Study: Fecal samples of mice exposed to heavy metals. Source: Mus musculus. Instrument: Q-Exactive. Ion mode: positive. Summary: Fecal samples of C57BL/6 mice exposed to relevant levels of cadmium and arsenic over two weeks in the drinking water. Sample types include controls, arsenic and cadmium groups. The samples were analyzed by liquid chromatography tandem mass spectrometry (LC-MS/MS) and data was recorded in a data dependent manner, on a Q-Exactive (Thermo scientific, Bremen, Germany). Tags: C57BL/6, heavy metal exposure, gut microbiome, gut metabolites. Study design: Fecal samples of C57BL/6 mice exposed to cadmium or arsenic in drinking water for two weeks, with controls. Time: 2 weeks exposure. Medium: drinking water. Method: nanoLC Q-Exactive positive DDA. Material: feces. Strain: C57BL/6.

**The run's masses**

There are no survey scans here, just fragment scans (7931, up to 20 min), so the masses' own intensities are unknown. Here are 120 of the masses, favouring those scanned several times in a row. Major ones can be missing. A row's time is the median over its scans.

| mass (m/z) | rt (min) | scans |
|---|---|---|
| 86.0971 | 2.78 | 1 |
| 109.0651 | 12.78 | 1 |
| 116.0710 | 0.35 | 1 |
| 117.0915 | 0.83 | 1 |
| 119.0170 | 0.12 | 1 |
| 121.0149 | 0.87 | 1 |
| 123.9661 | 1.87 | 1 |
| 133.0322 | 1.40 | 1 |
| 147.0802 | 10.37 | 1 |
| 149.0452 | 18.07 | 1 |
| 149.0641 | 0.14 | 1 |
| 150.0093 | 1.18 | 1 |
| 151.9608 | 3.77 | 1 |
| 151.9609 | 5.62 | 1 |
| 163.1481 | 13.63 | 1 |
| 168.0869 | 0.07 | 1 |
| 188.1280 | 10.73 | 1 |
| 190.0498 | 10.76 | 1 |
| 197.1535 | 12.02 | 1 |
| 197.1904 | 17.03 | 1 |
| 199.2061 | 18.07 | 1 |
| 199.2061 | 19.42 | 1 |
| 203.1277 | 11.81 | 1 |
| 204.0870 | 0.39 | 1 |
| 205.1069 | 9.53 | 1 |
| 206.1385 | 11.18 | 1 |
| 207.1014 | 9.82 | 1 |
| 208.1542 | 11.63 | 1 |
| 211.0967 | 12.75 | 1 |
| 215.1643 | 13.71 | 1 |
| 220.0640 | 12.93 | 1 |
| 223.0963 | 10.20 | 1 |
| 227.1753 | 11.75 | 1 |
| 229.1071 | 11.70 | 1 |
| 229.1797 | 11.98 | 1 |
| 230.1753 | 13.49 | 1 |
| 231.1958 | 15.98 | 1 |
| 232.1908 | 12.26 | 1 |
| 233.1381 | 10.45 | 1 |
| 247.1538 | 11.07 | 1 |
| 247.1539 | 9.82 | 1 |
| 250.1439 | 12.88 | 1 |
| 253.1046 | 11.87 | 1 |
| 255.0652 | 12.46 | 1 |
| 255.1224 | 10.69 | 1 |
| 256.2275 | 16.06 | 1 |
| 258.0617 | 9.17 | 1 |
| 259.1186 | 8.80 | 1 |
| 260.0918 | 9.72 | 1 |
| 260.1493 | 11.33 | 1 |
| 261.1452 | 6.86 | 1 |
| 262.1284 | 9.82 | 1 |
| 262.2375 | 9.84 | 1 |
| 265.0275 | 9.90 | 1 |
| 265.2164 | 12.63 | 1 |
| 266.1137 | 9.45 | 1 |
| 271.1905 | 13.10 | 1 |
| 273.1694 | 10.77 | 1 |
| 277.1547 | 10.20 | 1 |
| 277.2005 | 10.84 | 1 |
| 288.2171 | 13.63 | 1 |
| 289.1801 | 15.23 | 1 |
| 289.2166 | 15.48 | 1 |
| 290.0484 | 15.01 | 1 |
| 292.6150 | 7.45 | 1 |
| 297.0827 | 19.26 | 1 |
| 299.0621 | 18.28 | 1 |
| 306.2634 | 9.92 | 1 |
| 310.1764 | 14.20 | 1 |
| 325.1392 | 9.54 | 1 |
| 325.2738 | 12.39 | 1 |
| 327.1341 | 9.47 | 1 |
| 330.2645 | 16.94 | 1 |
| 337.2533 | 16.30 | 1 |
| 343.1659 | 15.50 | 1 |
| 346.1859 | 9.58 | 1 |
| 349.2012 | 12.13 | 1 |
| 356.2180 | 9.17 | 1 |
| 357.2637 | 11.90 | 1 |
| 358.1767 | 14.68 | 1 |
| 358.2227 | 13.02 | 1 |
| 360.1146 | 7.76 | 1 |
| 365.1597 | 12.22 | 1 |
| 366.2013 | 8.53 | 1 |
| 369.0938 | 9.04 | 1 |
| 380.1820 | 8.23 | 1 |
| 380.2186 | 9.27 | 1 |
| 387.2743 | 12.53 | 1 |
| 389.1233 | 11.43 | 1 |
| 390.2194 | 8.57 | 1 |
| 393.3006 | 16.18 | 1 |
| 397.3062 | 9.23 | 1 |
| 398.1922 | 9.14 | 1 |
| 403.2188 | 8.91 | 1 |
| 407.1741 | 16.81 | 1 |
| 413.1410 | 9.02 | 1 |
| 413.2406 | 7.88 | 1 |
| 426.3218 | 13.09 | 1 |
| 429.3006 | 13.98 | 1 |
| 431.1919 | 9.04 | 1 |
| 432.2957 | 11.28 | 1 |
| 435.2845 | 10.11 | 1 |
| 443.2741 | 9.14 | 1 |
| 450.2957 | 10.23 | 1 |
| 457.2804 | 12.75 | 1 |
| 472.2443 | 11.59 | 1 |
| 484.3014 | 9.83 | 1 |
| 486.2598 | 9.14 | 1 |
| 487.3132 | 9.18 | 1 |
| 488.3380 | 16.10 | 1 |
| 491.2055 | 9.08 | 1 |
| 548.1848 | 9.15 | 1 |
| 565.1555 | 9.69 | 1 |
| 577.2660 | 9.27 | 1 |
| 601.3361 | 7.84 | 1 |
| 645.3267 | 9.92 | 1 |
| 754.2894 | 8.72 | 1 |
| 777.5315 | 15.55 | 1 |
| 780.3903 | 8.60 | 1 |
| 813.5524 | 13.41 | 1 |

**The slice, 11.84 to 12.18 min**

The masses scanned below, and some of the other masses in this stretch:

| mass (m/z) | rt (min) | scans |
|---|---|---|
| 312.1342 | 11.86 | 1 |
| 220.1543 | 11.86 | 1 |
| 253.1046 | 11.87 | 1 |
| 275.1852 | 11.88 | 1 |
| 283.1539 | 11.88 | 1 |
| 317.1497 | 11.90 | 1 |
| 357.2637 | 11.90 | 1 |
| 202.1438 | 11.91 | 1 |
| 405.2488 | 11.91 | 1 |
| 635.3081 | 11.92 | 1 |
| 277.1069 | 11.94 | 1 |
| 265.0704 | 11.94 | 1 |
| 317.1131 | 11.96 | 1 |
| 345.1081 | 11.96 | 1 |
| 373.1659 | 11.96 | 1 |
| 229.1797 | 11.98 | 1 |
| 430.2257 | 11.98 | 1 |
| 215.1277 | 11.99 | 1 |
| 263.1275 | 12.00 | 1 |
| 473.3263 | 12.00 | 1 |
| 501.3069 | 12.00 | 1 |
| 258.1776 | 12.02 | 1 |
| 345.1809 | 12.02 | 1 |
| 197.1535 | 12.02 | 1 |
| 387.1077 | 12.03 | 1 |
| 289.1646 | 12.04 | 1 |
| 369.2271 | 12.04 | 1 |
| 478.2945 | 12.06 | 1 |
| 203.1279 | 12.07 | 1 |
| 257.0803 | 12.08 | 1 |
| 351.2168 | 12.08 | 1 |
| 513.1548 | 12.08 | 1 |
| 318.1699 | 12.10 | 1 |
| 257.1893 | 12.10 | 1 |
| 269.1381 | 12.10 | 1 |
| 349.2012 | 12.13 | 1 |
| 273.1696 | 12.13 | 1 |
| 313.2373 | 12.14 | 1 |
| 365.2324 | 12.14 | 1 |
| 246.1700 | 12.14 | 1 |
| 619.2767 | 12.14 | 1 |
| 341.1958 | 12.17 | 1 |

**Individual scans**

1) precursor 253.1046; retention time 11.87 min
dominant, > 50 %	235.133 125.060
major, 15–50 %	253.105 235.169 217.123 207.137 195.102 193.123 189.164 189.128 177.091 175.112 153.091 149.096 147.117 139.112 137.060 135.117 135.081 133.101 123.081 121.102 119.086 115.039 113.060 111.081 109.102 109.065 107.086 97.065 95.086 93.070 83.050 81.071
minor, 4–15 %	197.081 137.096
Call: Likely formula C11H18O5 ([M+Na]+, ion C11H18NaO5+). Another ion of the same compound would help confirm this.
Fragment ions:
  m/z 253.105 precursor
  m/z 197.081 C10H13O4+
  m/z 195.102 C11H15O3+
  m/z 177.091 C11H13O2+
  m/z 153.091 C9H13O2+
  m/z 149.096 C10H13O+
  m/z 139.112 C9H15O+
  m/z 137.096 C9H13O+
  m/z 137.060 C8H9O2+
  m/z 135.117 C10H15+
  m/z 135.081 C9H11O+
  m/z 133.101 C10H13+
  m/z 125.060 C7H9O2+
  m/z 123.081 C8H11O+
  m/z 121.102 C9H13+
  m/z 119.086 C9H11+
  m/z 115.039 C5H7O3+
  m/z 113.060 C6H9O2+
  m/z 111.081 C7H11O+
  m/z 109.102 C8H13+
  m/z 109.065 C7H9O+
  m/z 107.086 C8H11+
  m/z 97.065 C6H9O+
  m/z 95.086 C7H11+
  m/z 93.070 C7H9+
  m/z 83.050 C5H7O+
  m/z 81.071 C6H9+

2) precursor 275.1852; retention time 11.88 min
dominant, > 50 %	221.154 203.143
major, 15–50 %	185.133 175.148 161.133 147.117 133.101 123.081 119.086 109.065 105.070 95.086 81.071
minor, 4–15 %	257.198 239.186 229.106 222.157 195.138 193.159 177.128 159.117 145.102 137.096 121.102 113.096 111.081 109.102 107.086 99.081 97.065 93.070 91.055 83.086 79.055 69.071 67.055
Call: Tentative composition C14H27O5+. Another ion of the same compound would help confirm this.
Fragment ions:
  m/z 221.154 C14H21O2+ (3 H2O lost)
  m/z 203.143 C14H19O+
  m/z 195.138 C12H19O2+
  m/z 193.159 C13H21O+
  m/z 185.133 C14H17+
  m/z 177.128 C12H17O+
  m/z 175.148 C13H19+
  m/z 161.133 C12H17+
  m/z 159.117 C12H15+
  m/z 147.117 C11H15+
  m/z 145.102 C11H13+
  m/z 137.096 C9H13O+
  m/z 133.101 C10H13+
  m/z 123.081 C8H11O+
  m/z 121.102 C9H13+
  m/z 119.086 C9H11+
  m/z 113.096 C7H13O+
  m/z 111.081 C7H11O+
  m/z 109.102 C8H13+
  m/z 109.065 C7H9O+
  m/z 107.086 C8H11+
  m/z 105.070 C8H9+
  m/z 99.081 C6H11O+
  m/z 97.065 C6H9O+
  m/z 95.086 C7H11+
  m/z 93.070 C7H9+
  m/z 91.055 C7H7+
  m/z 83.086 C6H11+
  m/z 81.071 C6H9+
  m/z 79.055 C6H7+
  m/z 69.071 C5H9+
  m/z 67.055 C5H7+

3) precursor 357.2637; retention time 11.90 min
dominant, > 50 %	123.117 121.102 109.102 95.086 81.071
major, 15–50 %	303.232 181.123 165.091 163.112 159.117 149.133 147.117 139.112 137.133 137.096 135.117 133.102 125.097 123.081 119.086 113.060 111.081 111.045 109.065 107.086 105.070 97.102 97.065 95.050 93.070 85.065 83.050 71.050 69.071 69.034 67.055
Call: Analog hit: FA 18:1;O2 | [M+H]+ | delta +42.0106 | +C2H2O. So [M+H]+ of C20H36O5. Treat the relationship as a lead only.
Fragment ions:
  m/z 303.232 C20H31O2+ (3 H2O lost)
  m/z 181.123 C11H17O2+
  m/z 163.112 C11H15O+
  m/z 159.117 C12H15+
  m/z 149.133 C11H17+
  m/z 147.117 C11H15+
  m/z 139.112 C9H15O+
  m/z 137.133 C10H17+
  m/z 137.096 C9H13O+
  m/z 135.117 C10H15+
  m/z 125.097 C8H13O+
  m/z 123.117 C9H15+
  m/z 123.081 C8H11O+
  m/z 121.102 C9H13+
  m/z 119.086 C9H11+
  m/z 113.060 C6H9O2+
  m/z 111.081 C7H11O+
  m/z 111.045 C6H7O2+
  m/z 109.102 C8H13+
  m/z 109.065 C7H9O+
  m/z 107.086 C8H11+
  m/z 105.070 C8H9+
  m/z 97.102 C7H13+
  m/z 97.065 C6H9O+
  m/z 95.086 C7H11+
  m/z 93.070 C7H9+
  m/z 85.065 C5H9O+
  m/z 83.050 C5H7O+
  m/z 81.071 C6H9+
  m/z 71.050 C4H7O+
  m/z 69.071 C5H9+
  m/z 69.034 C4H5O+
  m/z 67.055 C5H7+

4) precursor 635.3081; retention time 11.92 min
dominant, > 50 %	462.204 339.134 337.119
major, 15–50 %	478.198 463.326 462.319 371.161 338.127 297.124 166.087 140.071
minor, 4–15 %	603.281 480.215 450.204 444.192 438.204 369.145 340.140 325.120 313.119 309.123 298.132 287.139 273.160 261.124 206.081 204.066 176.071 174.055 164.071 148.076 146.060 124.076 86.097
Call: Likely formula C34H42N4O8 ([M+H]+, ion C34H43N4O8+). Class: Tetrapyrroles and derivatives.
Fragment ions:
  m/z 603.281 C33H39N4O7+ (CH4O lost)
  m/z 480.215 C26H30N3O6+
  m/z 478.198 C26H28N3O6+
  m/z 462.204 C26H28N3O5+
  m/z 450.204 C25H28N3O5+
  m/z 444.192 C26H26N3O4+
  m/z 438.204 C24H28N3O5+
  m/z 371.161 C20H23N2O5+
  m/z 369.145 C20H21N2O5+
  m/z 339.134 C19H19N2O4+
  m/z 338.127 C16H20NO7+
  m/z 337.119 C19H17N2O4+
  m/z 325.120 C18H17N2O4+
  m/z 313.119 C17H17N2O4+
  m/z 309.123 C18H17N2O3+
  m/z 298.132 C14H20NO6+
  m/z 297.124 C17H17N2O3+
  m/z 287.139 C16H19N2O3+
  m/z 273.160 C16H21N2O2+
  m/z 261.124 C14H17N2O3+
  m/z 206.081 C11H12NO3+
  m/z 204.066 C11H10NO3+
  m/z 176.071 C10H10NO2+
  m/z 174.055 C10H8NO2+
  m/z 166.087 C9H12NO2+
  m/z 164.071 C9H10NO2+
  m/z 148.076 C9H10NO+
  m/z 146.060 C9H8NO+
  m/z 140.071 C7H10NO2+
  m/z 124.076 C7H10NO+
  m/z 86.097 C5H12N+
Candidates for C34H42N4O8 [M+H]+, with the chance of each:
  CCC1=C(C)C(Cc2[nH]c(C3c4[nH]c(CC5NC(=O)C(C)=C5CCO)c(C)c4C(=O)C3C(=O)OC)c(CCC(=O)O)c2C)NC1=O (in silico): 0.12
  not listed: 0.88

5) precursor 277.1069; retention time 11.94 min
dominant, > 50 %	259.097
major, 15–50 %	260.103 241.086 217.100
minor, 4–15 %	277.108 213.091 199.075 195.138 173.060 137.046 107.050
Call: Likely formula C15H16O5 ([M+H]+, ion C15H17O5+).
Fragment ions:
  m/z 277.108 precursor
  m/z 259.097 C15H15O4+ (H2O lost)
  m/z 241.086 C15H13O3+ (2 H2O lost)
  m/z 213.091 C14H13O2+ (CH2O2 + H2O lost)
  m/z 199.075 C13H11O2+ (C2H6O3 lost)
  m/z 173.060 C11H9O2+
  m/z 107.050 C7H7O+

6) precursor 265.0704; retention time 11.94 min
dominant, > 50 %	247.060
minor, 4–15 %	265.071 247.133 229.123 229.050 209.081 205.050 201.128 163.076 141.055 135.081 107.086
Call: Likely formula C13H12O6 ([M+H]+, ion C13H13O6+).
Fragment ions:
  m/z 265.071 precursor
  m/z 247.060 C13H11O5+ (H2O lost)
  m/z 229.050 C13H9O4+ (2 H2O lost)
  m/z 209.081 C11H13O4+ (C2O2 lost)
  m/z 205.050 C11H9O4+ (C2H4O2 lost)
  m/z 163.076 C10H11O2+
  m/z 141.055 C7H9O3+
  m/z 135.081 C9H11O+

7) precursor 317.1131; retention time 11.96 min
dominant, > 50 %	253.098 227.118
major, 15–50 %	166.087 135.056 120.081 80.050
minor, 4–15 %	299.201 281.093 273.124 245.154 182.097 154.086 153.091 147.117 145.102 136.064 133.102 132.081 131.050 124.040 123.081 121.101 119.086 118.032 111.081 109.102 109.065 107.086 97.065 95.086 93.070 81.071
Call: Likely formula C16H16N2O5 ([M+H]+, ion C16H17N2O5+).
Fragment ions:
  m/z 281.093 C16H13N2O3+ (2 H2O lost)
  m/z 273.124 C15H17N2O3+ (CO2 lost)
  m/z 253.098 C15H13N2O2+ (CH2O2 + H2O lost)
  m/z 227.118 C14H15N2O+ (C2H2O4 lost)
  m/z 182.097 C13H12N+
  m/z 166.087 C9H12NO2+
  m/z 154.086 C8H12NO2+
  m/z 153.091 C9H13O2+
  m/z 145.102 C11H13+
  m/z 135.056 C7H7N2O+
  m/z 133.102 C10H13+
  m/z 132.081 C9H10N+
  m/z 131.050 C9H7O+
  m/z 124.040 C6H6NO2+
  m/z 123.081 C8H11O+
  m/z 121.101 C9H13+
  m/z 120.081 C8H10N+
  m/z 119.086 C9H11+
  m/z 111.081 C7H11O+
  m/z 109.102 C8H13+
  m/z 109.065 C7H9O+
  m/z 107.086 C8H11+
  m/z 97.065 C6H9O+
  m/z 95.086 C7H11+
  m/z 93.070 C7H9+
  m/z 81.071 C6H9+
  m/z 80.050 C5H6N+
Candidates for C16H16N2O5 [M+H]+, with the chance of each:
  O=C(Cn1cccc1C(=O)O)NC(Cc1ccccc1)C(=O)O (in silico): 0.11
  not listed: 0.89

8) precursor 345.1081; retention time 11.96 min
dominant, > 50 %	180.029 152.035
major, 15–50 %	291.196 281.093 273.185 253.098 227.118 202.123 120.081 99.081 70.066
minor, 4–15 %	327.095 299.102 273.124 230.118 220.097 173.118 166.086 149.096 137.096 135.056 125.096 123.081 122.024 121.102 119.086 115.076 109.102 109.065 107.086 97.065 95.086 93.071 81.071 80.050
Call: Likely formula C17H16N2O6 ([M+H]+, ion C17H17N2O6+). Class: Carboxylic acids and derivatives.
Fragment ions:
  m/z 281.093 C16H13N2O3+ (CH2O2 + H2O lost)
  m/z 273.124 C15H17N2O3+ (C2O3 lost)
  m/z 253.098 C15H13N2O2+ (C2H4O4 lost)
  m/z 230.118 C14H16NO2+
  m/z 227.118 C14H15N2O+
  m/z 220.097 C12H14NO3+
  m/z 180.029 C8H6NO4+
  m/z 166.086 C9H12NO2+
  m/z 152.035 C7H6NO3+
  m/z 149.096 C10H13O+
  m/z 137.096 C9H13O+
  m/z 135.056 C7H7N2O+
  m/z 123.081 C8H11O+
  m/z 122.024 C6H4NO2+
  m/z 121.102 C9H13+
  m/z 120.081 C8H10N+
  m/z 119.086 C9H11+
  m/z 115.076 C6H11O2+
  m/z 109.065 C7H9O+
  m/z 107.086 C8H11+
  m/z 99.081 C6H11O+
  m/z 97.065 C6H9O+
  m/z 95.086 C7H11+
  m/z 93.071 C7H9+
  m/z 81.071 C6H9+
  m/z 80.050 C5H6N+
  m/z 70.066 C4H8N+

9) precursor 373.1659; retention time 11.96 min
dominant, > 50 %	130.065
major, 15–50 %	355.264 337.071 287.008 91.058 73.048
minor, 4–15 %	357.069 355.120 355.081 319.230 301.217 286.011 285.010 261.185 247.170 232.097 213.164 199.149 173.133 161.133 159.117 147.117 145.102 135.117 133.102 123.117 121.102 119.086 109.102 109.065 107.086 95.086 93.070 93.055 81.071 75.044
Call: Low-mass fragments fit 159.117 C12H15+, 147.117 C11H15+, 145.102 C11H13+, 135.117 C10H15+, 133.102 C10H13+, 130.065 C9H8N+, 121.102 C9H13+, 109.102 C8H13+, 107.086 C8H11+, 95.086 C7H11+, 93.055 C3H9O3+, 81.071 C6H9+. Often a marker: 130.065 (indole methylene); isomers are possible. Formula: undetermined. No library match.

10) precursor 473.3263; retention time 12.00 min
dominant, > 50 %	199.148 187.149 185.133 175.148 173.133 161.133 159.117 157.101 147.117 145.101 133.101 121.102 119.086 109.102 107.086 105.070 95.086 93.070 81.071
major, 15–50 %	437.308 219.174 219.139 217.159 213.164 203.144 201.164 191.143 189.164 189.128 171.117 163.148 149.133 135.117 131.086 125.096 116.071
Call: Neutral losses: 2 H2O to 437.308. Low-mass fragments fit 173.133 C13H17+, 171.117 C13H15+, 163.148 C12H19+, 161.133 C12H17+, 159.117 C12H15+, 157.101 C12H13+, 149.133 C11H17+, 147.117 C11H15+, 145.101 C11H13+, 135.117 C10H15+, 133.101 C10H13+, 131.086 C10H11+, 121.102 C9H13+, 119.086 C9H11+, 116.071 C5H10NO2+, 109.102 C8H13+, 107.086 C8H11+, 105.070 C8H9+, 95.086 C7H11+, 93.070 C7H9+, 81.071 C6H9+. Formula: undetermined. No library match.

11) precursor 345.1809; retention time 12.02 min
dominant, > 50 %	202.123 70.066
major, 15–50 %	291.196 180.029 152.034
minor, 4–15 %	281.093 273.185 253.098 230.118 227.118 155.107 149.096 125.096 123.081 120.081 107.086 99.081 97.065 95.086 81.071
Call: Likely formula C19H24N2O4 ([M+H]+, ion C19H25N2O4+).
Fragment ions:
  m/z 273.185 C18H25O2+ (CN2O2 lost)
  m/z 230.118 C14H16NO2+
  m/z 227.118 C14H15N2O+
  m/z 202.123 C13H16NO+
  m/z 180.029 C8H6NO4+
  m/z 155.107 C9H15O2+
  m/z 152.034 C7H6NO3+
  m/z 149.096 C10H13O+
  m/z 125.096 C8H13O+
  m/z 123.081 C8H11O+
  m/z 120.081 C8H10N+
  m/z 107.086 C8H11+
  m/z 99.081 C6H11O+
  m/z 97.065 C6H9O+
  m/z 95.086 C7H11+
  m/z 81.071 C6H9+
  m/z 70.066 C4H8N+

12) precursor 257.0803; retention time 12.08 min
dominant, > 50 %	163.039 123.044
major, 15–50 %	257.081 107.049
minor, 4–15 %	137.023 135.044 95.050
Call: Neutral formula C15H12O4 ([M+H]+); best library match Dihydrodaidzein, SMILES O=C1c2ccc(O)cc2OCC1c1ccc(O)cc1. (Phenylpropanoids and polyketides / Isoflavonoids).
Fragment ions:
  m/z 257.081 precursor
  m/z 163.039 C9H7O3+ (C6H6O lost)
  m/z 137.023 C7H5O3+
  m/z 135.044 C8H7O2+
  m/z 123.044 C7H7O2+
  m/z 107.049 C7H7O+
  m/z 95.050 C6H7O+

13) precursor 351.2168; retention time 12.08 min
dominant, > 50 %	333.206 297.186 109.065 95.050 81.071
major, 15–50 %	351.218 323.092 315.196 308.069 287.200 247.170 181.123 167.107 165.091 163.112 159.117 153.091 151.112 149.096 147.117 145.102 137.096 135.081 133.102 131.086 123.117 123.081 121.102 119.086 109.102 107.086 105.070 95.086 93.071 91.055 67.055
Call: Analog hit: FA 18:2;O3 | [M+H-2H2O]+ | delta +58.0055 | +C2H2O2. Ion formula C20H31O5+. The formula is firmer than the structure.
Fragment ions:
  m/z 351.218 precursor
  m/z 333.206 C20H29O4+ (H2O lost)
  m/z 315.196 C20H27O3+ (2 H2O lost)
  m/z 297.186 C20H25O2+ (3 H2O lost)
  m/z 287.200 C19H27O2+ (CH2O2 + H2O lost)
  m/z 181.123 C11H17O2+
  m/z 167.107 C10H15O2+
  m/z 165.091 C10H13O2+
  m/z 163.112 C11H15O+
  m/z 159.117 C12H15+
  m/z 153.091 C9H13O2+
  m/z 151.112 C10H15O+
  m/z 149.096 C10H13O+
  m/z 147.117 C11H15+
  m/z 145.102 C11H13+
  m/z 137.096 C9H13O+
  m/z 135.081 C9H11O+
  m/z 133.102 C10H13+
  m/z 131.086 C10H11+
  m/z 123.117 C9H15+
  m/z 123.081 C8H11O+
  m/z 121.102 C9H13+
  m/z 119.086 C9H11+
  m/z 109.102 C8H13+
  m/z 109.065 C7H9O+
  m/z 107.086 C8H11+
  m/z 105.070 C8H9+
  m/z 95.086 C7H11+
  m/z 95.050 C6H7O+
  m/z 93.071 C7H9+
  m/z 91.055 C7H7+
  m/z 81.071 C6H9+
  m/z 67.055 C5H7+

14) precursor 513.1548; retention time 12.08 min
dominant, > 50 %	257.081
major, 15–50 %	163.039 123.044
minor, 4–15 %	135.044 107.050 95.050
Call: Elutes with scan 12, and together they fit one molecule, C15H12O4, as [M+H]+ there and [2M+H]+ here. So this ion is probably C30H25O8+.
Fragment ions:
  m/z 257.081 C15H13O4+
  m/z 163.039 C9H7O3+
  m/z 135.044 C8H7O2+
  m/z 123.044 C7H7O2+
  m/z 107.050 C7H7O+
  m/z 95.050 C6H7O+

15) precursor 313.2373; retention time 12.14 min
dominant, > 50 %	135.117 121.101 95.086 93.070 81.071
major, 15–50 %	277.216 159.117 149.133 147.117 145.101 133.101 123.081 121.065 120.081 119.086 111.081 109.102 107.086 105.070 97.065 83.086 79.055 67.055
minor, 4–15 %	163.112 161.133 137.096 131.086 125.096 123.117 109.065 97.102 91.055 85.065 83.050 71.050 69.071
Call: Tentative: FA 18:2;O2 (C18H32O4, [M+H]+). Only the carbons, unsaturation and extra oxygens of the chain are known. (fatty acid).
Fragment ions:
  m/z 161.133 C12H17+
  m/z 149.133 C11H17+
  m/z 147.117 C11H15+
  m/z 135.117 C10H15+
  m/z 133.101 C10H13+
  m/z 131.086 C10H11+
  m/z 121.101 C9H13+
  m/z 111.081 C7H11O+
  m/z 109.102 C8H13+
  m/z 107.086 C8H11+
  m/z 105.070 C8H9+
  m/z 95.086 C7H11+
  m/z 93.070 C7H9+
  m/z 83.086 C6H11+
  m/z 81.071 C6H9+
  m/z 69.071 C5H9+
  m/z 67.055 C5H7+

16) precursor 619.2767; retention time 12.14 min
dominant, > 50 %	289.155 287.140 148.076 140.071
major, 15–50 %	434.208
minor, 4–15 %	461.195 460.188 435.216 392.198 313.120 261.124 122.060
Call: Likely formula C33H38N4O8 ([M+H]+, ion C33H39N4O8+). Class: Tetrapyrroles and derivatives.
Fragment ions:
  m/z 460.188 C26H26N3O5+
  m/z 434.208 C25H28N3O4+
  m/z 392.198 C23H26N3O3+
  m/z 313.120 C17H17N2O4+
  m/z 289.155 C16H21N2O3+
  m/z 287.140 C16H19N2O3+
  m/z 261.124 C14H17N2O3+
  m/z 148.076 C9H10NO+
  m/z 140.071 C7H10NO2+
  m/z 122.060 C7H8NO+
Candidates for C33H38N4O8 [M+H]+, with the chance of each:
  C=CC1=C(C)C(Cc2[nH]c(C3c4[nH]c(CC5NC(=O)C(C)=C5CCO)c(C)c4C(=O)C3C(=O)O)c(CCC(=O)O)c2C)NC1=O (in silico): 0.19
  not listed: 0.81

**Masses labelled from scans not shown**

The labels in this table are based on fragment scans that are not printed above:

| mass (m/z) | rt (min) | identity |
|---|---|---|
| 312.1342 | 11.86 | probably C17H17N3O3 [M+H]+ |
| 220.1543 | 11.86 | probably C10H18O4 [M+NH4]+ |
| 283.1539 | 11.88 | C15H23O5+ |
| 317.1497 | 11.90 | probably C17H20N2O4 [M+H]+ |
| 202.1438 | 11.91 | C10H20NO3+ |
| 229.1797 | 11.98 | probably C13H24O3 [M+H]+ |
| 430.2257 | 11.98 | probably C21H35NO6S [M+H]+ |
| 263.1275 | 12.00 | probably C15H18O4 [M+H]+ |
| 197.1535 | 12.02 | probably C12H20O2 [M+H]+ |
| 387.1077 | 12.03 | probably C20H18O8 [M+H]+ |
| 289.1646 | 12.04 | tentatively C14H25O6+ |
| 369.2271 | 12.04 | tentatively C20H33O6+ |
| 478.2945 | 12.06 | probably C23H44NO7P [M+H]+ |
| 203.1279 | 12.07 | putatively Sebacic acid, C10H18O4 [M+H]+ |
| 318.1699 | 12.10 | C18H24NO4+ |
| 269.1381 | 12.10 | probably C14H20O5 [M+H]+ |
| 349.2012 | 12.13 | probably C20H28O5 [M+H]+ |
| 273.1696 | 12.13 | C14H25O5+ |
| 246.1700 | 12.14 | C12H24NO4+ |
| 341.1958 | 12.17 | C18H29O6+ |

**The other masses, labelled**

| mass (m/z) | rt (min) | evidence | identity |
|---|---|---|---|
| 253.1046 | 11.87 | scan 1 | probably C11H18O5 [M+Na]+ |
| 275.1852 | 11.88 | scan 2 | tentatively C14H27O5+ |
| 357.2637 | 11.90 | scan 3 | probably C20H36O5 [M+H]+ |
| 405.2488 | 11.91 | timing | probably [2M+H]+ of the molecule that gives 220.1543 (C10H18O4) |
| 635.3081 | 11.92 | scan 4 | probably C34H42N4O8 [M+H]+ |
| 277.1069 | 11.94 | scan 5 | probably C15H16O5 [M+H]+ |
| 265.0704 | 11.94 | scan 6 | probably C13H12O6 [M+H]+ |
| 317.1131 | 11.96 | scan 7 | probably C16H16N2O5 [M+H]+ |
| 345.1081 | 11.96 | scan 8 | probably C17H16N2O6 [M+H]+ |
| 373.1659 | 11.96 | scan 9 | unknown |
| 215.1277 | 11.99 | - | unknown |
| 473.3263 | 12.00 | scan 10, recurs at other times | unknown (perhaps background, or a peak's tail) |
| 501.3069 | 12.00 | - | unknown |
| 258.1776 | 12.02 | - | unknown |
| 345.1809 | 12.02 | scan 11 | probably C19H24N2O4 [M+H]+ |
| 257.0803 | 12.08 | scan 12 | putatively Dihydrodaidzein, C15H12O4 [M+H]+ |
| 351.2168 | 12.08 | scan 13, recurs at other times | C20H31O5+ (perhaps background, or a peak's tail) |
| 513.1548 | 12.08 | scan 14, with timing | probably [2M+H]+ of the molecule that gives 257.0803 (putatively Dihydrodaidzein) |
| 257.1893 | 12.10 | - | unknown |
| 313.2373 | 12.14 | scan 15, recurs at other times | tentatively FA 18:2;O2 or an isomer, C18H32O4 [M+H]+ (perhaps background, or a peak's tail) |
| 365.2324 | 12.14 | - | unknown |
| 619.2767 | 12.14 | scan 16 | probably C33H38N4O8 [M+H]+ |

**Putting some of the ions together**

- At 11.86 min, 2 masses probably come from one molecule, C10H18O4: 220.1543 [M+NH4]+ and 405.2488 [2M+H]+.
- At 12.08 min, 2 masses probably come from one molecule, putatively Dihydrodaidzein (C15H12O4): 257.0803 [M+H]+ and 513.1548 [2M+H]+.